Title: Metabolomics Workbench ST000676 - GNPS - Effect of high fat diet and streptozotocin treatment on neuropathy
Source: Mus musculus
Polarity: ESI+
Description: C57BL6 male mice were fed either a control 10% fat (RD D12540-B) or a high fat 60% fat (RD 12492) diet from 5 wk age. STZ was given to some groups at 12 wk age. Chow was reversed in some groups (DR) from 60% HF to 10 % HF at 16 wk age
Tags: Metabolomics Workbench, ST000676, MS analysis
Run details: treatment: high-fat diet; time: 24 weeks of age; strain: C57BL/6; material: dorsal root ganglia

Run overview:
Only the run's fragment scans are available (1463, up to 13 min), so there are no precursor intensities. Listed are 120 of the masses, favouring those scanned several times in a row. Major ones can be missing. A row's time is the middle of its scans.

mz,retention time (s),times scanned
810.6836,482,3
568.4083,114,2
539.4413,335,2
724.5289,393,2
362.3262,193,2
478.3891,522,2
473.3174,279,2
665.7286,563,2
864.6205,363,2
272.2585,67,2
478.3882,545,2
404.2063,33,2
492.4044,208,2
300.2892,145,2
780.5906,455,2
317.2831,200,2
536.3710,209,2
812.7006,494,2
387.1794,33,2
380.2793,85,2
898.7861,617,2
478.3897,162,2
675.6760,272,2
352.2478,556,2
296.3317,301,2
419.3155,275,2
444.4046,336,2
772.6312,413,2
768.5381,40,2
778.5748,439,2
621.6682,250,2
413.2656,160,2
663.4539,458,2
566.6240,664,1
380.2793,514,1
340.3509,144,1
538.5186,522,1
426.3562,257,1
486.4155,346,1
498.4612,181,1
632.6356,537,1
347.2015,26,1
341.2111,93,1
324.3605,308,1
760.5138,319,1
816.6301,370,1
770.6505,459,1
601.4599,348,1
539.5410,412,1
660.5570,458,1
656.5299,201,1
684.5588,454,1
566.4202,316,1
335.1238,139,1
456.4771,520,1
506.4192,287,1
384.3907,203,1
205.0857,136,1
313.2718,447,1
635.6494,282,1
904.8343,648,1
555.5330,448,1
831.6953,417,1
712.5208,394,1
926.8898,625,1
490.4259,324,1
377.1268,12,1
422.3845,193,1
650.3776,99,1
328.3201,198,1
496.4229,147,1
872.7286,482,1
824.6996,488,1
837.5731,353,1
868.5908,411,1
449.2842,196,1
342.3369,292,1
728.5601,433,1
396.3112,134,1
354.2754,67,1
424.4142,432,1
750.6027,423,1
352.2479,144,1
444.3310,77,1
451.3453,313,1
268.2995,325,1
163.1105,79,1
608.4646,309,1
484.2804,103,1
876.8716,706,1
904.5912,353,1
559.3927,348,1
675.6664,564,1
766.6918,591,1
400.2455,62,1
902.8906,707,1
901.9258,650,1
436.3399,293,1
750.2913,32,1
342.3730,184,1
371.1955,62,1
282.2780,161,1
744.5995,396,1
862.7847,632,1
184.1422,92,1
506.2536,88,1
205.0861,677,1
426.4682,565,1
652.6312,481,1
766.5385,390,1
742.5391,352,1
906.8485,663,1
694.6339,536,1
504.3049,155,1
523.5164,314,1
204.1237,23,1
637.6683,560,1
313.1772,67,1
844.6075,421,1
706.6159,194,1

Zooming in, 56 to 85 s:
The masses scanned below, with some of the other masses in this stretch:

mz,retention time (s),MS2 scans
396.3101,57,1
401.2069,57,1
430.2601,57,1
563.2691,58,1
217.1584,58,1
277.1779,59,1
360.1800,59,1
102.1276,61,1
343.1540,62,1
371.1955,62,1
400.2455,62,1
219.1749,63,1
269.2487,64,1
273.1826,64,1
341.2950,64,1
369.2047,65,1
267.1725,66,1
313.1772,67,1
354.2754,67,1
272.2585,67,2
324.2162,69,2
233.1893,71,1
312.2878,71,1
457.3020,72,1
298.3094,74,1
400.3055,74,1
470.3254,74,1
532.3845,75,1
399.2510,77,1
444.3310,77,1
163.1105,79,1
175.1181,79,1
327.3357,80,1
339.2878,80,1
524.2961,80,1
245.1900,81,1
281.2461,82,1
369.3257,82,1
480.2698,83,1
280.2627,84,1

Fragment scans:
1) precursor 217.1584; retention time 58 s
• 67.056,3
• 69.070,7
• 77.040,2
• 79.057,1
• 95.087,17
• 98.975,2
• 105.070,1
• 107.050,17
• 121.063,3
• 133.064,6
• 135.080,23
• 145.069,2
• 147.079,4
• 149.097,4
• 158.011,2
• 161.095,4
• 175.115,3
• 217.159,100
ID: Precursor loses C4H8 to 161.095. Low-mass fragments fit 107.050 C7H7O+, 105.070 C8H9+, 77.040 C6H5+, 69.070 C5H9+. No formula scored well. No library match.

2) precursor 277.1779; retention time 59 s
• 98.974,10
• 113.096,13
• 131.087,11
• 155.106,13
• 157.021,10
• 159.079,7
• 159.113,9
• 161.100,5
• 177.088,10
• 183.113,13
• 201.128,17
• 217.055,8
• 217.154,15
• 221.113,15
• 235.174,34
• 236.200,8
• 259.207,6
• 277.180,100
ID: No formula scored well. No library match.

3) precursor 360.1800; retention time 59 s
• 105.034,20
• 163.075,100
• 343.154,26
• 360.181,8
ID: Tentatively Di(propylene glycol) dibenzoate, CC(COCC(C)OC(=O)c1ccccc1)OC(=O)c1ccccc1 or a related isomer (C20H22O5, [M+NH4]+). (p = 0.58).
Possible structures for C20H22O5 [M+NH4]+ (probability): Di(propylene glycol) dibenzoate, CC(COCC(C)OC(=O)c1ccccc1)OC(=O)c1ccccc1 (0.40); 3-(3-benzoyloxypropoxy)propyl benzoate, O=C(OCCCOCCCOC(=O)c1ccccc1)c1ccccc1 (0.08); 2-(2-benzoyloxypropoxy)propyl benzoate, CC(COC(=O)c1ccccc1)OCC(C)OC(=O)c1ccccc1 (0.04); 2-(1-benzoyloxypropan-2-yloxy)propyl benzoate, CC(COC(=O)c1ccccc1)OC(C)COC(=O)c1ccccc1 (0.03); not listed (0.45)
Fragment ions: m/z 360.181 C20H26NO5+ precursor; m/z 343.154 C20H23O5+ loss of NH3; m/z 163.075 C10H11O2+; m/z 105.034 C7H5O+

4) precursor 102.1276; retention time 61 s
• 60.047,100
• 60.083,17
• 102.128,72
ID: Best ion formula, uncertain: C6H16N+.

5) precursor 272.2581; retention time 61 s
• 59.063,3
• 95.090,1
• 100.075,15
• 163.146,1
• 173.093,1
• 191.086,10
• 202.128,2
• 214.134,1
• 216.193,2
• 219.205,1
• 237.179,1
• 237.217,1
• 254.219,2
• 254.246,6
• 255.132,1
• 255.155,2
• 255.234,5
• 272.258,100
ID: Tentatively the lipid NAE 14:0 (C16H33NO2, [M+H]+).

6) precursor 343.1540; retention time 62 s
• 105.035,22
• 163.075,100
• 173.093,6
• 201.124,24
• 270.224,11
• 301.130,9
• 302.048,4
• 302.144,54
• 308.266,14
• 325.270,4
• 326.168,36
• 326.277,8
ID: Comes out with scan 3, and together they fit one molecule, C20H22O5, as [M+NH4]+ there and [M+H]+ here. [M+H]+ of C20H22O5; best candidate, uncertain: Di(propylene glycol) dibenzoate, CC(COCC(C)OC(=O)c1ccccc1)OC(=O)c1ccccc1.

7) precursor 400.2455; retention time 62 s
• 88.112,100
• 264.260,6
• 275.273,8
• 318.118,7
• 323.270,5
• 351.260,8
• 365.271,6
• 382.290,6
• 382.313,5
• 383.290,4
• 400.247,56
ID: Best ion formula, uncertain: C22H35NNaO4+. Another ion of the same compound would help confirm this. (p = 0.78).
Fragment ions: m/z 400.247 C22H35NNaO4+ precursor; m/z 275.273 C20H35+; m/z 88.112 C5H14N+

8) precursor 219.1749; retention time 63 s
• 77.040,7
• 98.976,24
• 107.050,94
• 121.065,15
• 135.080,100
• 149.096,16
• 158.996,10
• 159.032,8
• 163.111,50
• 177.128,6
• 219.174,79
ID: The ion is C15H23O+. (p = 0.99).
Fragment ions: m/z 219.174 C15H23O+ precursor; m/z 177.128 C12H17O+ loss of C3H6; m/z 163.111 C11H15O+ loss of C4H8; m/z 149.096 C10H13O+ loss of C5H10; m/z 135.080 C9H11O+ loss of C6H12; m/z 121.065 C8H9O+ loss of C7H14; m/z 107.050 C7H7O+

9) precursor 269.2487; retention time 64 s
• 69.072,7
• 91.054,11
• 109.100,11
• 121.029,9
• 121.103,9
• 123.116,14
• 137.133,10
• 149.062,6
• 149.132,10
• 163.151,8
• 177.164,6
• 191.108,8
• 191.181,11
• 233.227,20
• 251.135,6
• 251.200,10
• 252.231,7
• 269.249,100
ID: Best ion formula, uncertain: C17H33O2+. This scan alone may not settle the call.

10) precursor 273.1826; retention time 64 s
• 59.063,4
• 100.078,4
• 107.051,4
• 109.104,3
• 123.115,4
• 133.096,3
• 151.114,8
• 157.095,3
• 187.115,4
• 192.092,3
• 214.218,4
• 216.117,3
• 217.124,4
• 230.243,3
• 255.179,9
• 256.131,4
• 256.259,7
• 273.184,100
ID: Best ion formula, uncertain: C16H26NaO2+. Another ion of the same compound would help confirm this.

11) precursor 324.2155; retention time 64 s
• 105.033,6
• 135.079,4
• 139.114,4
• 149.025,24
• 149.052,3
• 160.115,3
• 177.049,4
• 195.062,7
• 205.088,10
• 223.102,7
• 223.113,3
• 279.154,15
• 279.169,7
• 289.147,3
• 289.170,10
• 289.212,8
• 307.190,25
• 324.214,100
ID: Precursor loses NH3 to 307.190. No formula scored well. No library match.

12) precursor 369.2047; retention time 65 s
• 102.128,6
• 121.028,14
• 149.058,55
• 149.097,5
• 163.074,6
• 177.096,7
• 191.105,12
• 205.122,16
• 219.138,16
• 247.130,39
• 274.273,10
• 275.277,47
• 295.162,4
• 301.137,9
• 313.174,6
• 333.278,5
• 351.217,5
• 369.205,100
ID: Best ion formula, uncertain: C23H29O4+. This scan alone may not settle the call.

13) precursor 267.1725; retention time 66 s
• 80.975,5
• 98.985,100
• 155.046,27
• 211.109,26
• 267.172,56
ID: C12H27O4P, seen as [M+H]+; assigned to Tributyl phosphate, CCCCOP(=O)(OCCCC)OCCCC. (p = 0.92). Likely class: Organic phosphoric acids and derivatives.
Possible structures for C12H27O4P [M+H]+ (probability): Tributyl phosphate, CCCCOP(=O)(OCCCC)OCCCC (0.92); not listed (0.08)
Fragment ions: m/z 267.172 C12H28O4P+ precursor; m/z 211.109 C8H20O4P+ loss of C4H8; m/z 155.046 C4H12O4P+; m/z 98.985 H4O4P+

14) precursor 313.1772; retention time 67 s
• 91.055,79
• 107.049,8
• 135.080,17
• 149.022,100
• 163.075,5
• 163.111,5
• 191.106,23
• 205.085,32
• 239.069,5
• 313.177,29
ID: Ion C20H25O3+, likely [M+H]+ of C20H24O3; structure open. (p = 0.86).
Fragment ions: m/z 313.177 C20H25O3+ precursor; m/z 205.085 C12H13O3+; m/z 191.106 C12H15O2+; m/z 163.111 C11H15O+; m/z 163.075 C10H11O2+; m/z 149.022 C8H5O3+; m/z 135.080 C9H11O+; m/z 107.049 C7H7O+; m/z 91.055 C7H7+

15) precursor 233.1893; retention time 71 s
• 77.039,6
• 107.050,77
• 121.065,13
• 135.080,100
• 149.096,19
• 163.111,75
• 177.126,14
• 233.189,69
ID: The ion is C16H25O+. (p = 1.00).
Possible structures for C16H24O [M+H]+ (probability): 6-ethoxy-1,1,4,4-tetramethyl-2,3-dihydronaphthalene, CCOc1ccc2c(c1)C(C)(C)CCC2(C)C (0.06); 3-ethyl-5,5,8,8-tetramethyl-6,7-dihydronaphthalen-2-ol, CCc1cc2c(cc1O)C(C)(C)CCC2(C)C (0.05); not listed (0.89)
Fragment ions: m/z 233.189 C16H25O+ precursor; m/z 163.111 C11H15O+ loss of C5H10; m/z 149.096 C10H13O+ loss of C6H12; m/z 135.080 C9H11O+ loss of C7H14; m/z 121.065 C8H9O+; m/z 107.050 C7H7O+; m/z 77.039 C6H5+

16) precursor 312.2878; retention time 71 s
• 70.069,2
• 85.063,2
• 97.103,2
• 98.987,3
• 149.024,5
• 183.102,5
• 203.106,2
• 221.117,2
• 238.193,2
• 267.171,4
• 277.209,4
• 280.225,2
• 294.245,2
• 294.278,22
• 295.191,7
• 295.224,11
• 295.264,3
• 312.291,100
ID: Best ion formula, uncertain: C19H38NO2+. This scan alone may not settle the call.

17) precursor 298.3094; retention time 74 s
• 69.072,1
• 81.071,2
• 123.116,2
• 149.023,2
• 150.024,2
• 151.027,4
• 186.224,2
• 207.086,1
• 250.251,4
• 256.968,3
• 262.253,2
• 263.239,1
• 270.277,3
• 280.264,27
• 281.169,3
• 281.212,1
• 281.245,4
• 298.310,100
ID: Best ion formula, uncertain: C19H40NO+. This scan alone may not settle the call.

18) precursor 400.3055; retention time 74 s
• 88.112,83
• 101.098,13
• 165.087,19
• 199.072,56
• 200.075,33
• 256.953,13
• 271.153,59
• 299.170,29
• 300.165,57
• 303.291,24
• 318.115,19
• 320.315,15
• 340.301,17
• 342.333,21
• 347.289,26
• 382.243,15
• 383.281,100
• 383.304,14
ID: Best ion formula, uncertain: C22H42NO5+.

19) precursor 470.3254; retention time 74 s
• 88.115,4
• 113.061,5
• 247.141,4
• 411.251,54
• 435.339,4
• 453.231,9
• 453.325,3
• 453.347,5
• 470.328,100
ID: Precursor loses C3H9N to 411.251. Low-mass fragments fit 113.061 C6H9O2+. Formula candidates: C29H44NO4+ 0.27. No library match.

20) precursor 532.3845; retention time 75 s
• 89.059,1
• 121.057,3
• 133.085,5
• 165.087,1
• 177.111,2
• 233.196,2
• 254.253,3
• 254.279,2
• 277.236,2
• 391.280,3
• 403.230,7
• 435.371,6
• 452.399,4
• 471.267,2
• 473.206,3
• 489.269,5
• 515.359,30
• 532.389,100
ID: Precursor loses NH3 to 515.359. Formula candidates: C28H54NO8+ 0.56. The first would be C28H50O8 as [M+NH4]+. Assuming C28H54NO8+: fragment formulas: 515.359 C28H51O8+, 403.230 C20H35O8+, 277.236 C15H33O4+. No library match.

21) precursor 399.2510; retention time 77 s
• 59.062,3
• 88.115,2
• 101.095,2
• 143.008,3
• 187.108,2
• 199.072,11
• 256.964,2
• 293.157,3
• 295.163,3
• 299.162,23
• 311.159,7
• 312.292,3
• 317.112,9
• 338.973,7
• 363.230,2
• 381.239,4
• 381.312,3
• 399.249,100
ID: [M+H]+ of C18H39O7P; best candidate, uncertain: Tri(butoxyethyl)phosphate, CCCCOCCOP(=O)(OCCOCCCC)OCCOCCCC.

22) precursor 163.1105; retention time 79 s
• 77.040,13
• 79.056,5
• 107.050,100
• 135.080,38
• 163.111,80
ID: The ion is C11H15O+. (p = 0.91).
Fragment ions: m/z 163.111 C11H15O+ precursor; m/z 135.080 C9H11O+ loss of C2H4; m/z 107.050 C7H7O+ loss of C4H8

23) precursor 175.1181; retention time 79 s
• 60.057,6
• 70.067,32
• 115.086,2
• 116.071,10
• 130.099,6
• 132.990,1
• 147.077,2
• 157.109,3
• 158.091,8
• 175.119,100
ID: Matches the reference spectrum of Arginine. Formula C6H14N4O2, ion [M+H]+, structure O=C(O)C(N)CCCNC(=N)N.
Fragment ions: m/z 175.119 C6H15N4O2+ precursor; m/z 158.091 C6H12N3O2+ loss of NH3; m/z 157.109 C6H13N4O+ loss of H2O; m/z 116.071 C5H10NO2+ loss of CH5N3; m/z 115.086 C5H11N2O+ loss of CH4N2O

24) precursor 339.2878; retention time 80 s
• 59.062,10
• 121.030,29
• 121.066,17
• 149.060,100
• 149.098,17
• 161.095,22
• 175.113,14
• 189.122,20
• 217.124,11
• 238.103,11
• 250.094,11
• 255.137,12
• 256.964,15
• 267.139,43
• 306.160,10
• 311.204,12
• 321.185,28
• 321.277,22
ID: Precursor loses H2O to 321.277. No formula scored well. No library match.

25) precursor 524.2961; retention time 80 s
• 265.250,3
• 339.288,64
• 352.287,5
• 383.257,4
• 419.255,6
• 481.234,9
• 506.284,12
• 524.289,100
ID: Precursor loses H2O to 506.284. No formula scored well. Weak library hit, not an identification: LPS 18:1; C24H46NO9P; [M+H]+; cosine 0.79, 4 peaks. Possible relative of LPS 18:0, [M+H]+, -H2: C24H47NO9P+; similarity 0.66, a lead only.

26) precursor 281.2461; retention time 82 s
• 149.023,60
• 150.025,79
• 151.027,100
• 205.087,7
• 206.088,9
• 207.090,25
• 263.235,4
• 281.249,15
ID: Best ion formula, uncertain: C18H33O2+. Another ion of the same compound would help confirm this. Much of the strong signal is not assigned to this ion.

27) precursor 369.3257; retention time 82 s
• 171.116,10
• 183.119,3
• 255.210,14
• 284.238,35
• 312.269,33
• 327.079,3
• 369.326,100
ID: Ion C25H41N2+, likely [M+H]+ of C25H40N2; structure open. (p = 0.89).
Fragment ions: m/z 369.326 C25H41N2+ precursor; m/z 312.269 C22H34N+ loss of C3H7N; m/z 284.238 C20H30N+ loss of C5H11N; m/z 255.210 C19H27+; m/z 171.116 C13H15+

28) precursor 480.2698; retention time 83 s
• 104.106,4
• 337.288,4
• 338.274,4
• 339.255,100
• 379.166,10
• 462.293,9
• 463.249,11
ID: Best ion formula, uncertain: C22H43NO8P+. (p = 0.85). Likely class: Glycerophospholipids. This scan alone may not settle the call.
Fragment ions: m/z 339.255 C20H35O4+; m/z 104.106 C5H14NO+

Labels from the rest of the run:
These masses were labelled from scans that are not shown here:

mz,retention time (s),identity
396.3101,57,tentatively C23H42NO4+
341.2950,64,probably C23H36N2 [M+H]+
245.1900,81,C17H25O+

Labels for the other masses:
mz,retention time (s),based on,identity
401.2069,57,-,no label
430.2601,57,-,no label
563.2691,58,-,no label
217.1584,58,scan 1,no label
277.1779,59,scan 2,no label
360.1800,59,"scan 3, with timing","probably [M+NH4]+ of the molecule that gives 343.1540 (tentatively Di(propylene glycol) dibenzoate), usually a lab contaminant"
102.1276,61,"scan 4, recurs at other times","tentatively C6H16N+ (perhaps background, or a peak's tail)"
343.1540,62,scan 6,"tentatively Di(propylene glycol) dibenzoate, C20H22O5 [M+H]+, usually a lab contaminant"
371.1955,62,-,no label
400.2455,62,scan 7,tentatively C22H35NNaO4+
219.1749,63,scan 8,C15H23O+
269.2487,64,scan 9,tentatively C17H33O2+
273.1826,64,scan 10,tentatively C16H26NaO2+
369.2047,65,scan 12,tentatively C23H29O4+
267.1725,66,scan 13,"Tributyl phosphate, C12H27O4P [M+H]+, usually a lab contaminant"
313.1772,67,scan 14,probably C20H24O3 [M+H]+
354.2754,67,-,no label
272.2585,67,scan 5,"tentatively NAE 14:0, C16H33NO2 [M+H]+"
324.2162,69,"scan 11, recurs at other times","no label (perhaps background, or a peak's tail)"
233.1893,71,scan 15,C16H25O+
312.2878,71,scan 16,tentatively C19H38NO2+
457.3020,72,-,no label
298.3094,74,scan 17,tentatively C19H40NO+
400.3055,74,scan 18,tentatively C22H42NO5+
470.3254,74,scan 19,no label
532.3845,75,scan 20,no label
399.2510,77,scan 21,"tentatively Tri(butoxyethyl)phosphate, C18H39O7P [M+H]+, usually a lab contaminant"
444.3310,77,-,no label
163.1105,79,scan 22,C11H15O+
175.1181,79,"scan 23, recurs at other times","putatively Arginine, C6H14N4O2 [M+H]+ (perhaps background, or a peak's tail)"
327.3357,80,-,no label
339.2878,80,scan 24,no label
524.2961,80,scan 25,no label
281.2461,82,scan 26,tentatively C18H33O2+ (the spectrum may be mixed)
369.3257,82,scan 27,probably C25H40N2 [M+H]+
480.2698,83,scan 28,tentatively C22H43NO8P+
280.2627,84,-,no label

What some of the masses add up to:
- At 62 s, 2 masses probably come from one molecule, tentatively Di(propylene glycol) dibenzoate (C20H22O5), usually a lab contaminant: 343.1540 [M+H]+ and 360.1800 [M+NH4]+.